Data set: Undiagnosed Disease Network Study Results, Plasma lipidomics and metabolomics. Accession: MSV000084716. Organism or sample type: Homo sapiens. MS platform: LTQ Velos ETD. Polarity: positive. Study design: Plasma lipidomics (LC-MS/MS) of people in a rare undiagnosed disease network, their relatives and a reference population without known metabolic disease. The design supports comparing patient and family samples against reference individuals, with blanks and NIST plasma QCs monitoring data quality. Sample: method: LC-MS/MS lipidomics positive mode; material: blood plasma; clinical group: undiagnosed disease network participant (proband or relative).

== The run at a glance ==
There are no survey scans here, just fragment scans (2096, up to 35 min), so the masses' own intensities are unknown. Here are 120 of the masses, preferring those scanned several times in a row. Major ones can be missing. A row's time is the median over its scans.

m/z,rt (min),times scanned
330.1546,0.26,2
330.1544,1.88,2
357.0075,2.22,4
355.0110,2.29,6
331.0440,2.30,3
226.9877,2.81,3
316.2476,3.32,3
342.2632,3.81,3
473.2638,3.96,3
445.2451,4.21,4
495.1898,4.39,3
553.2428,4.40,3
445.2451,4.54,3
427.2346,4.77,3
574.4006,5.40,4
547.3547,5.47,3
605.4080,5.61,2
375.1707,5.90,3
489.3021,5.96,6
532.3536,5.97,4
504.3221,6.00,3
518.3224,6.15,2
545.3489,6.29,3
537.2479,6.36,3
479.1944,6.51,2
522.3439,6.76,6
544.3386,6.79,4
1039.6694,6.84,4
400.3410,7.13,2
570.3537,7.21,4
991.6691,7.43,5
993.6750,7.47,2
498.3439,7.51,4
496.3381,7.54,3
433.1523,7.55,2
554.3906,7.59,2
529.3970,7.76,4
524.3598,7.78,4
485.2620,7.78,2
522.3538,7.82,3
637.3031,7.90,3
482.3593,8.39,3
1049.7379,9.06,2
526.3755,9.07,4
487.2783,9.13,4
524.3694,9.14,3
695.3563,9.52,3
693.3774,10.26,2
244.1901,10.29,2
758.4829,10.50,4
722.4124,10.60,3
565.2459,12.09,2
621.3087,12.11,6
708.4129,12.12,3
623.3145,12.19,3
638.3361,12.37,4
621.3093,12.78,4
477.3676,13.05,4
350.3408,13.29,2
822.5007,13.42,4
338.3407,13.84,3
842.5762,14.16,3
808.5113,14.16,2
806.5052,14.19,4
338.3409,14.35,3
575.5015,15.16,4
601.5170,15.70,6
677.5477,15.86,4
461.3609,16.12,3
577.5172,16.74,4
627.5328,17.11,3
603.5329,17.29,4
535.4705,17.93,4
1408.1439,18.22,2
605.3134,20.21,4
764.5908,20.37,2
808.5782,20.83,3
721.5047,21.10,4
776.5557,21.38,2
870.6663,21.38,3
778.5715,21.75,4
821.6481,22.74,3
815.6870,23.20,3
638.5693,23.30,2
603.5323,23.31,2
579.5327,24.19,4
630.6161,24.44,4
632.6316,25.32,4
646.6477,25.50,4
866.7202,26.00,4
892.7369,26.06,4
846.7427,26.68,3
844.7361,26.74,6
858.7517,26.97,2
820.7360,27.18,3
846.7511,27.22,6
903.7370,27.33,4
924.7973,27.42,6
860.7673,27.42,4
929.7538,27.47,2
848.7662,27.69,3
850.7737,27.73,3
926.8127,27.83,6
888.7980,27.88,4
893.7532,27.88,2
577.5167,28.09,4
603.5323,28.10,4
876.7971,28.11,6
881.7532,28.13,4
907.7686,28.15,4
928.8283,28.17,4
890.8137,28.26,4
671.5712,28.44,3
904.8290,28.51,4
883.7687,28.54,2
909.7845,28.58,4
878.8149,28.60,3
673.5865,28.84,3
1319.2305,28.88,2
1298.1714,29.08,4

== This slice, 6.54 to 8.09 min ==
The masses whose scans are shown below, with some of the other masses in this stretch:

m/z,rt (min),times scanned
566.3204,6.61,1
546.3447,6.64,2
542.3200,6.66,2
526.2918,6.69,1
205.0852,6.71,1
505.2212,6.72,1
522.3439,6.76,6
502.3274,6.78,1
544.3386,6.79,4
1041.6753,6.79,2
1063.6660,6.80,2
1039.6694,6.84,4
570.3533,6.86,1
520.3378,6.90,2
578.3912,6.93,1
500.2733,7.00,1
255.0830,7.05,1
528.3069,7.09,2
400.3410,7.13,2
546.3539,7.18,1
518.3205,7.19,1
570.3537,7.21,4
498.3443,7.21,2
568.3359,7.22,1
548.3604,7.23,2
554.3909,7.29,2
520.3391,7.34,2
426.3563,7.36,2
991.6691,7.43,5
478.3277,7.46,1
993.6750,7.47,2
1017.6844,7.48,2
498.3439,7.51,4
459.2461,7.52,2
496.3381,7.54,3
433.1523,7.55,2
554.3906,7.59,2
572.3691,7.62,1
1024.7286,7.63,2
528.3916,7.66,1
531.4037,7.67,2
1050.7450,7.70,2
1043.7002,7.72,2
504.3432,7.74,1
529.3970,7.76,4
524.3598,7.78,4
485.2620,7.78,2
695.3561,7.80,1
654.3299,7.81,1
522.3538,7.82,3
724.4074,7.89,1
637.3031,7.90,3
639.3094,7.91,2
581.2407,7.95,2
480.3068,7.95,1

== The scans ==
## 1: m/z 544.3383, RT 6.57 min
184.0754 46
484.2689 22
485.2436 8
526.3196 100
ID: Best ion formula, uncertain: C28H51NO7P+.

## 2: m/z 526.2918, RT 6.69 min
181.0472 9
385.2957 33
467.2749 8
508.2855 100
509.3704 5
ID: Best ion formula, uncertain: C30H36N7O2+. A better scan would help confirm this.

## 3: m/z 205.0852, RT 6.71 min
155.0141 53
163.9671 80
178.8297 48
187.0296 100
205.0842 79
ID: Best ion formula, uncertain: C12H13O3+.

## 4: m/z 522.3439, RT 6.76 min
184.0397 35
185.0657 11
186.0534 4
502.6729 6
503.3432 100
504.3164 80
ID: Best ion formula, uncertain: C26H51NO7P+. What was isolated is the M+2 isotope of that ion.

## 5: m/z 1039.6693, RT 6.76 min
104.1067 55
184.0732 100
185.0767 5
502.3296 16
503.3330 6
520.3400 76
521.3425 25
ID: Best ion formula, uncertain: C52H101N2O14P2+. (p = 0.84). Class: Glycerophospholipids.
Peak assignments: 104.1067 C5H14NO+; 184.0732 C5H15NO4P+

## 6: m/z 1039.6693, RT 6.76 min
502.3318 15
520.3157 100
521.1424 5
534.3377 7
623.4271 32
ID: Best ion formula, uncertain: C52H101N2O14P2+. A better scan would help confirm this. Some main peaks are unassigned, so the spectrum may be mixed.

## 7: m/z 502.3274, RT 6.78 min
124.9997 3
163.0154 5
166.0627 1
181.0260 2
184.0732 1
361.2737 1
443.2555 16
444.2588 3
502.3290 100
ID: Best ion formula, uncertain: C26H49NO6P+. (p = 0.88).
Peak assignments: 124.9997 C2H6O4P+; 163.0154 C5H8O4P+; 166.0627 C5H13NO3P+; 181.0260 C5H10O5P+; 184.0732 C5H15NO4P+; 361.2737 C23H37O3+; 443.2555 C23H40O6P+; 502.3290 C26H49NO6P+ (precursor)

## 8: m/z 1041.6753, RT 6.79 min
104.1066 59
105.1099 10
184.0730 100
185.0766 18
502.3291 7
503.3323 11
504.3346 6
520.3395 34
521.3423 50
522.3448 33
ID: Best ion formula, uncertain: C52H101N2O14P2+. What was isolated is the M+2 isotope of that ion. (p = 0.80)

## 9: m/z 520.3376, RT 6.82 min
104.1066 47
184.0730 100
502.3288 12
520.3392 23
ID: lysophosphatidylcholine; LPC 18:2; C26H50NO7P; [M+H]+. The chain is known only by its carbons and double bonds.
Peak assignments: 104.1066 C5H14NO+; 184.0730 C5H15NO4P+; 502.3288 C26H49NO6P+; 520.3392 C26H51NO7P+ (precursor)

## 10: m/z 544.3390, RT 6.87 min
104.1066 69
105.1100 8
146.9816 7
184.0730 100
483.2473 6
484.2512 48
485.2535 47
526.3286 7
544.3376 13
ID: Likely the lipid LPC 20:4 (C28H50NO7P, [M+H]+). (p = 0.75).
Peak assignments: 104.1066 C5H14NO+; 184.0730 C5H15NO4P+; 526.3286 C28H49NO6P+; 544.3376 C28H51NO7P+ (precursor)

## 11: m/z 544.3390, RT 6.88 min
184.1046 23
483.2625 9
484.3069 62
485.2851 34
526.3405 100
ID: Composition C28H51NO7P+; not identified further. A better scan would help confirm this. Some main peaks are unassigned, so the spectrum may be mixed.

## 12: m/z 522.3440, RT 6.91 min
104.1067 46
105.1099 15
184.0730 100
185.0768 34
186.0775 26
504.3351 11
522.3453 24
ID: A weak lead: LPC 18:2, C26H50NO7P, [M+H]+. What was isolated is the M+2 isotope of that ion. (p = 0.65)

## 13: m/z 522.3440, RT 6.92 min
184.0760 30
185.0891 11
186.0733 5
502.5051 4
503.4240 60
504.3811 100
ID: Best ion formula, uncertain: C26H51NO7P+. What was isolated is the M+2 isotope of that ion.

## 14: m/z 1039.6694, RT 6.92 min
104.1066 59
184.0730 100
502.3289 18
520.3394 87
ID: Elutes with scan 9, and the two masses fit one molecule, C26H50NO7P, as [M+H]+ there and [2M+H]+ here. So this ion is probably C52H101N2O14P2+.
Peak assignments: 104.1066 C5H14NO+; 184.0730 C5H15NO4P+

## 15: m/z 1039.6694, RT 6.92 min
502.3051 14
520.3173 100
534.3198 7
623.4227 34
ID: Comes out with scan 9, and together they fit one molecule, C26H50NO7P, as [M+H]+ there and [2M+H]+ here. So this ion is probably C52H101N2O14P2+.

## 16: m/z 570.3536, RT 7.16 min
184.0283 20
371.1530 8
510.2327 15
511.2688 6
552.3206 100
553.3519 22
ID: Likely the lipid LPC 22:5 (C30H52NO7P, [M+H]+). A better scan would help confirm this. (p = 0.85).
Peak assignments: 184.0283 C8H9O3P+•; 552.3206 C30H49O7P+•; 553.3519 C30H52NO6P+•

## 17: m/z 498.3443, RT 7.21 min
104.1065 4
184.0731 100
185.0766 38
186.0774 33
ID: Best ion formula, uncertain: C24H51NO7P+. What was isolated is the M+2 isotope of that ion. (p = 0.79)

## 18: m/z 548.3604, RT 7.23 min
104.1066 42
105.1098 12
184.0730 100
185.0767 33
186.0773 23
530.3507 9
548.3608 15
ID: A weak lead: LPC 20:3, C28H52NO7P, [M+H]+. What was isolated is the M+2 isotope of that ion. (p = 0.64)

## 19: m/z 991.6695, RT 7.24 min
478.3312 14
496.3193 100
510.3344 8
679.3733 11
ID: Best ion formula, uncertain: C48H101N2O14P2+. A better scan would help confirm this. (p = 0.76).
Peak assignments: 478.3312 C31H44NO3+

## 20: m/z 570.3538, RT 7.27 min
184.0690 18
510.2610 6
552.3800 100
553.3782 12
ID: Composition C30H53NO7P+; not identified further. A better scan would help confirm this. Some main peaks are unassigned, so the spectrum may be mixed.

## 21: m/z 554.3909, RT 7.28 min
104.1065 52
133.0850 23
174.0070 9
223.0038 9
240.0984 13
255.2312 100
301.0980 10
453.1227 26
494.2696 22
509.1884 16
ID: Best ion formula, uncertain: C26H57N3O7P+. A better scan would help confirm this. (p = 0.71).
Peak assignments: 104.1065 C5H14NO+; 240.0984 C8H19NO5P+; 255.2312 C16H31O2+

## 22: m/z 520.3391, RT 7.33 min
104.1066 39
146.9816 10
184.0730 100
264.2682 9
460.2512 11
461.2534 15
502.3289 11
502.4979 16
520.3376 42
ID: A weak lead: LPC 18:2, C26H50NO7P, [M+H]+. (p = 0.59).
Peak assignments: 104.1066 C5H14NO+; 184.0730 C5H15NO4P+; 264.2682 C18H34N+; 502.3289 C26H49NO6P+; 520.3376 C26H51NO7P+ (precursor)

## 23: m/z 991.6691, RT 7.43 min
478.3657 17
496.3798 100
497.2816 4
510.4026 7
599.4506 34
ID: Composition C48H101N2O14P2+; not identified further. A better scan would help confirm this. (p = 0.95).
Peak assignments: 599.4506 C34H63O8+

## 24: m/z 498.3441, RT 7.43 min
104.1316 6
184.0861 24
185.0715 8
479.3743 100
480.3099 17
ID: Best ion formula, uncertain: C24H51NO7P+. What was isolated is the M+2 isotope of that ion.

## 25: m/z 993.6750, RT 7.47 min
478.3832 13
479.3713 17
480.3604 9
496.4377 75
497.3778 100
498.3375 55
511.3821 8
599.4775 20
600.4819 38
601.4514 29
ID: Best ion formula, uncertain: C48H101N2O14P2+. What was isolated is the M+2 isotope of that ion. (p = 0.78)

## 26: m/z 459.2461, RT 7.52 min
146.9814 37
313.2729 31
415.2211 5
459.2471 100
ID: Tentatively C=COP(=O)(O)OCC(O)COC(=O)CCCCCCCCCCCCCCC or a related isomer (C21H41O7P, [M+Na]+). (p = 0.51). Class: Glycerophospholipids.
Peak assignments: 146.9814 C2H5NaO4P+; 313.2729 C19H37O3+; 415.2211 C19H37NaO6P+; 459.2471 C21H41NaO7P+ (precursor)
Structure candidates for C21H41O7P [M+Na]+, most likely first: C=COP(=O)(O)OCC(O)COC(=O)CCCCCCCCCCCCCCC (0.25); CCCCCCCCCCCCCCCC(=O)OCC(O)COP1(=O)OCCO1 (in silico) (0.10); something else (0.65)

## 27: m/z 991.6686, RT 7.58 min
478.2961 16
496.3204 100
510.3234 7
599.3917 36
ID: Composition C48H101N2O14P2+; not identified further. A better scan would help confirm this. (p = 0.97).
Peak assignments: 496.3204 C34H42NO2+

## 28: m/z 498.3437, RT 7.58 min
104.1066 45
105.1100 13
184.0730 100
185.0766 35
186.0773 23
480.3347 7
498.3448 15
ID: Best ion formula, uncertain: C24H51NO7P+. What was isolated is the M+2 isotope of that ion. (p = 0.58)

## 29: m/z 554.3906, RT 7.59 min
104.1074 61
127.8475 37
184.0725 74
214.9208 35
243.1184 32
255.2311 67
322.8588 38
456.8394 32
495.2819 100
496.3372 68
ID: Best ion formula, uncertain: C26H57N3O7P+. A better scan would help confirm this.

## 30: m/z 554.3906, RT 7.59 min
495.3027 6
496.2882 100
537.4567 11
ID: Best ion formula, uncertain: C26H57N3O7P+. A better scan would help confirm this. Some main peaks are unassigned, so the spectrum may be mixed.

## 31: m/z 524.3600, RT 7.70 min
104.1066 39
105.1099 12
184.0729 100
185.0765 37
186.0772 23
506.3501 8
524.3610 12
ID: Composition C26H53NO7P+; not identified further. (p = 0.97) Class: Glycerophospholipids. What was isolated is the M+2 isotope of that ion.

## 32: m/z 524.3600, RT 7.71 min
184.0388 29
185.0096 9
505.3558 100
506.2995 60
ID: Composition C26H53NO7P+; not identified further. What was isolated is the M+2 isotope of that ion.

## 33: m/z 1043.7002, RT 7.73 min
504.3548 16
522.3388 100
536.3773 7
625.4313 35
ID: Composition C52H105N2O14P2+; not identified further. A better scan would help confirm this. Some main peaks are unassigned, so the spectrum may be mixed.

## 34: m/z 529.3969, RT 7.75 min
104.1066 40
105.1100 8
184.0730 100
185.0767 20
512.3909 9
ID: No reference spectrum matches. Candidate ion formulas, none certain: C25H58N2O7P+, score 0.14. By mass alone: 104.1066 C5H14NO+.

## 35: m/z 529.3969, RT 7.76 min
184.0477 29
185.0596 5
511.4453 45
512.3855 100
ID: Best ion formula, uncertain: C32H53N2O4+. A better scan would help confirm this. Some main peaks are unassigned, so the spectrum may be mixed.

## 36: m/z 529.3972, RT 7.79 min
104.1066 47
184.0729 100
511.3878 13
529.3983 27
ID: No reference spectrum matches. Candidate ion formulas, none certain: C32H53N2O4+, score 0.78. Top candidate: [M+H]+ of C32H52N2O4. Assuming C32H53N2O4+: assigned product ions: 511.3878 C32H51N2O3+, 104.1066 C5H14NO+. Losses from the precursor: H2O to 511.3878.

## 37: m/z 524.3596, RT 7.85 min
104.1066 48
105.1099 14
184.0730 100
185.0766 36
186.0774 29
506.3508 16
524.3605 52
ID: Composition C26H53NO7P+; not identified further. (p = 0.94) Class: Glycerophospholipids. What was isolated is the M+2 isotope of that ion.

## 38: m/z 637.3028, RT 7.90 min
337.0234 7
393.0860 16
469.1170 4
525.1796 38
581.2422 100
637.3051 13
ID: Best ion formula, uncertain: C33H51O8P2+. This ion alone may not settle the call. (p = 0.70).
Peak assignments: 337.0234 C11H15O8P2+; 393.0860 C15H23O8P2+; 469.1170 C21H27O8P2+; 525.1796 C25H35O8P2+; 581.2422 C29H43O8P2+; 637.3051 C33H51O8P2+ (precursor)

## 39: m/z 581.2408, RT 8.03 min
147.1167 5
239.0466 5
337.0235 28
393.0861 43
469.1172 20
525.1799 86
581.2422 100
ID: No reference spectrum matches. Candidate ion formulas, none certain: C29H43O8P2+, score 0.24. Losses from the precursor: C4H8 to 525.1799. By mass alone: 147.1167 C11H15+.

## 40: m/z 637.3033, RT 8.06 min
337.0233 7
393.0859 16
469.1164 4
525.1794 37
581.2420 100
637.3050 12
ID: Best ion formula, uncertain: C33H51O8P2+. This ion alone may not settle the call. (p = 0.71).
Peak assignments: 337.0233 C11H15O8P2+; 393.0859 C15H23O8P2+; 469.1164 C21H27O8P2+; 525.1794 C25H35O8P2+; 581.2420 C29H43O8P2+; 637.3050 C33H51O8P2+ (precursor)

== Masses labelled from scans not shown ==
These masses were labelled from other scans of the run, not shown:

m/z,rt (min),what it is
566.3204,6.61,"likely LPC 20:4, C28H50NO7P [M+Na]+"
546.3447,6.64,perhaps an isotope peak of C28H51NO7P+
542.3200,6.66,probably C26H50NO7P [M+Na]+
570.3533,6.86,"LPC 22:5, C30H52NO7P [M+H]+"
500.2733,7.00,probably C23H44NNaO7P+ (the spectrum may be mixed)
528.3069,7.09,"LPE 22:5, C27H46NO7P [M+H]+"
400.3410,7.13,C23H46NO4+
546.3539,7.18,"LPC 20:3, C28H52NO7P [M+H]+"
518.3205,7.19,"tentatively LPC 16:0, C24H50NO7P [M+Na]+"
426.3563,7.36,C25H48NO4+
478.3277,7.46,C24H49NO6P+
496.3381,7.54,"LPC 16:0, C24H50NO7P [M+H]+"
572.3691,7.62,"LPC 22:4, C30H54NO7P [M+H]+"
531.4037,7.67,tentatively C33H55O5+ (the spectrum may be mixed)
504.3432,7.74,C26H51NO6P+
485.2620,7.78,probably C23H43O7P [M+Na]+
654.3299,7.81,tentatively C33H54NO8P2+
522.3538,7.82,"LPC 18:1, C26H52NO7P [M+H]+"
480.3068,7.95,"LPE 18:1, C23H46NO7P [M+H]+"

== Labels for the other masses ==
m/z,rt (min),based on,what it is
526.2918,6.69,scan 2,tentatively C30H36N7O2+
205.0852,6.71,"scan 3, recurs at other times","tentatively C12H13O3+ (perhaps background, or a peak's tail)"
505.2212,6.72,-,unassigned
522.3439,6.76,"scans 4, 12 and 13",perhaps an isotope peak of C26H51NO7P+
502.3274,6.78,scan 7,tentatively C26H49NO6P+
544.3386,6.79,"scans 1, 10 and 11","likely LPC 20:4, C28H50NO7P [M+H]+"
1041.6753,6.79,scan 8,perhaps an isotope peak of C52H101N2O14P2+
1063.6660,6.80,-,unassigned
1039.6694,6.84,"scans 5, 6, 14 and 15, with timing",probably [2M+H]+ of the molecule that gives 520.3378 (LPC 18:2)
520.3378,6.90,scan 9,"LPC 18:2, C26H50NO7P [M+H]+"
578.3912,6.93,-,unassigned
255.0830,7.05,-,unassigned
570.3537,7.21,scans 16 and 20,"likely LPC 22:5, C30H52NO7P [M+H]+"
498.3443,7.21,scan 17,perhaps an isotope peak of C24H51NO7P+
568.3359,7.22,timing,probably [M+Na]+ of the molecule that gives 546.3539 (LPC 20:3)
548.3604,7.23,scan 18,perhaps an isotope peak of C28H53NO7P+
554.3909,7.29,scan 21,tentatively C26H57N3O7P+
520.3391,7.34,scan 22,"tentatively LPC 18:2, C26H50NO7P [M+H]+"
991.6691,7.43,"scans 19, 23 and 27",tentatively C48H101N2O14P2+
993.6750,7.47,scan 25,perhaps an isotope peak of C48H101N2O14P2+
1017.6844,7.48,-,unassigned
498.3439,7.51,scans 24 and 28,perhaps an isotope peak of C24H51NO7P+
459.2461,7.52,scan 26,"tentatively C=COP(=O)(O)OCC(O)COC(=O)CCCCCCCCCCCCCCC or an isomer, C21H41O7P [M+Na]+"
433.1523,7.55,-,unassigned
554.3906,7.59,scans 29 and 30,tentatively C26H57N3O7P+
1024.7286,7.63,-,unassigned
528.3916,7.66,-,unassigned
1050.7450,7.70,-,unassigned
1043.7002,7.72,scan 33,probably C52H105N2O14P2+ (the spectrum may be mixed)
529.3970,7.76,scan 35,tentatively C32H53N2O4+ (the spectrum may be mixed)
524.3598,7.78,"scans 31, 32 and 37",perhaps an isotope peak of C26H53NO7P+
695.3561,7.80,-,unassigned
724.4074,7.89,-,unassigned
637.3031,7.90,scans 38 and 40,tentatively C33H51O8P2+
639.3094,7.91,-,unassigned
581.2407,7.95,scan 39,unassigned

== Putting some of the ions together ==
- At 6.90 min, 2 masses probably come from one molecule, LPC 18:2 (C26H50NO7P): 520.3378 [M+H]+ and 1039.6694 [2M+H]+.
- At 7.18 min, 2 masses probably come from one molecule, LPC 20:3 (C28H52NO7P): 546.3539 [M+H]+ and 568.3359 [M+Na]+.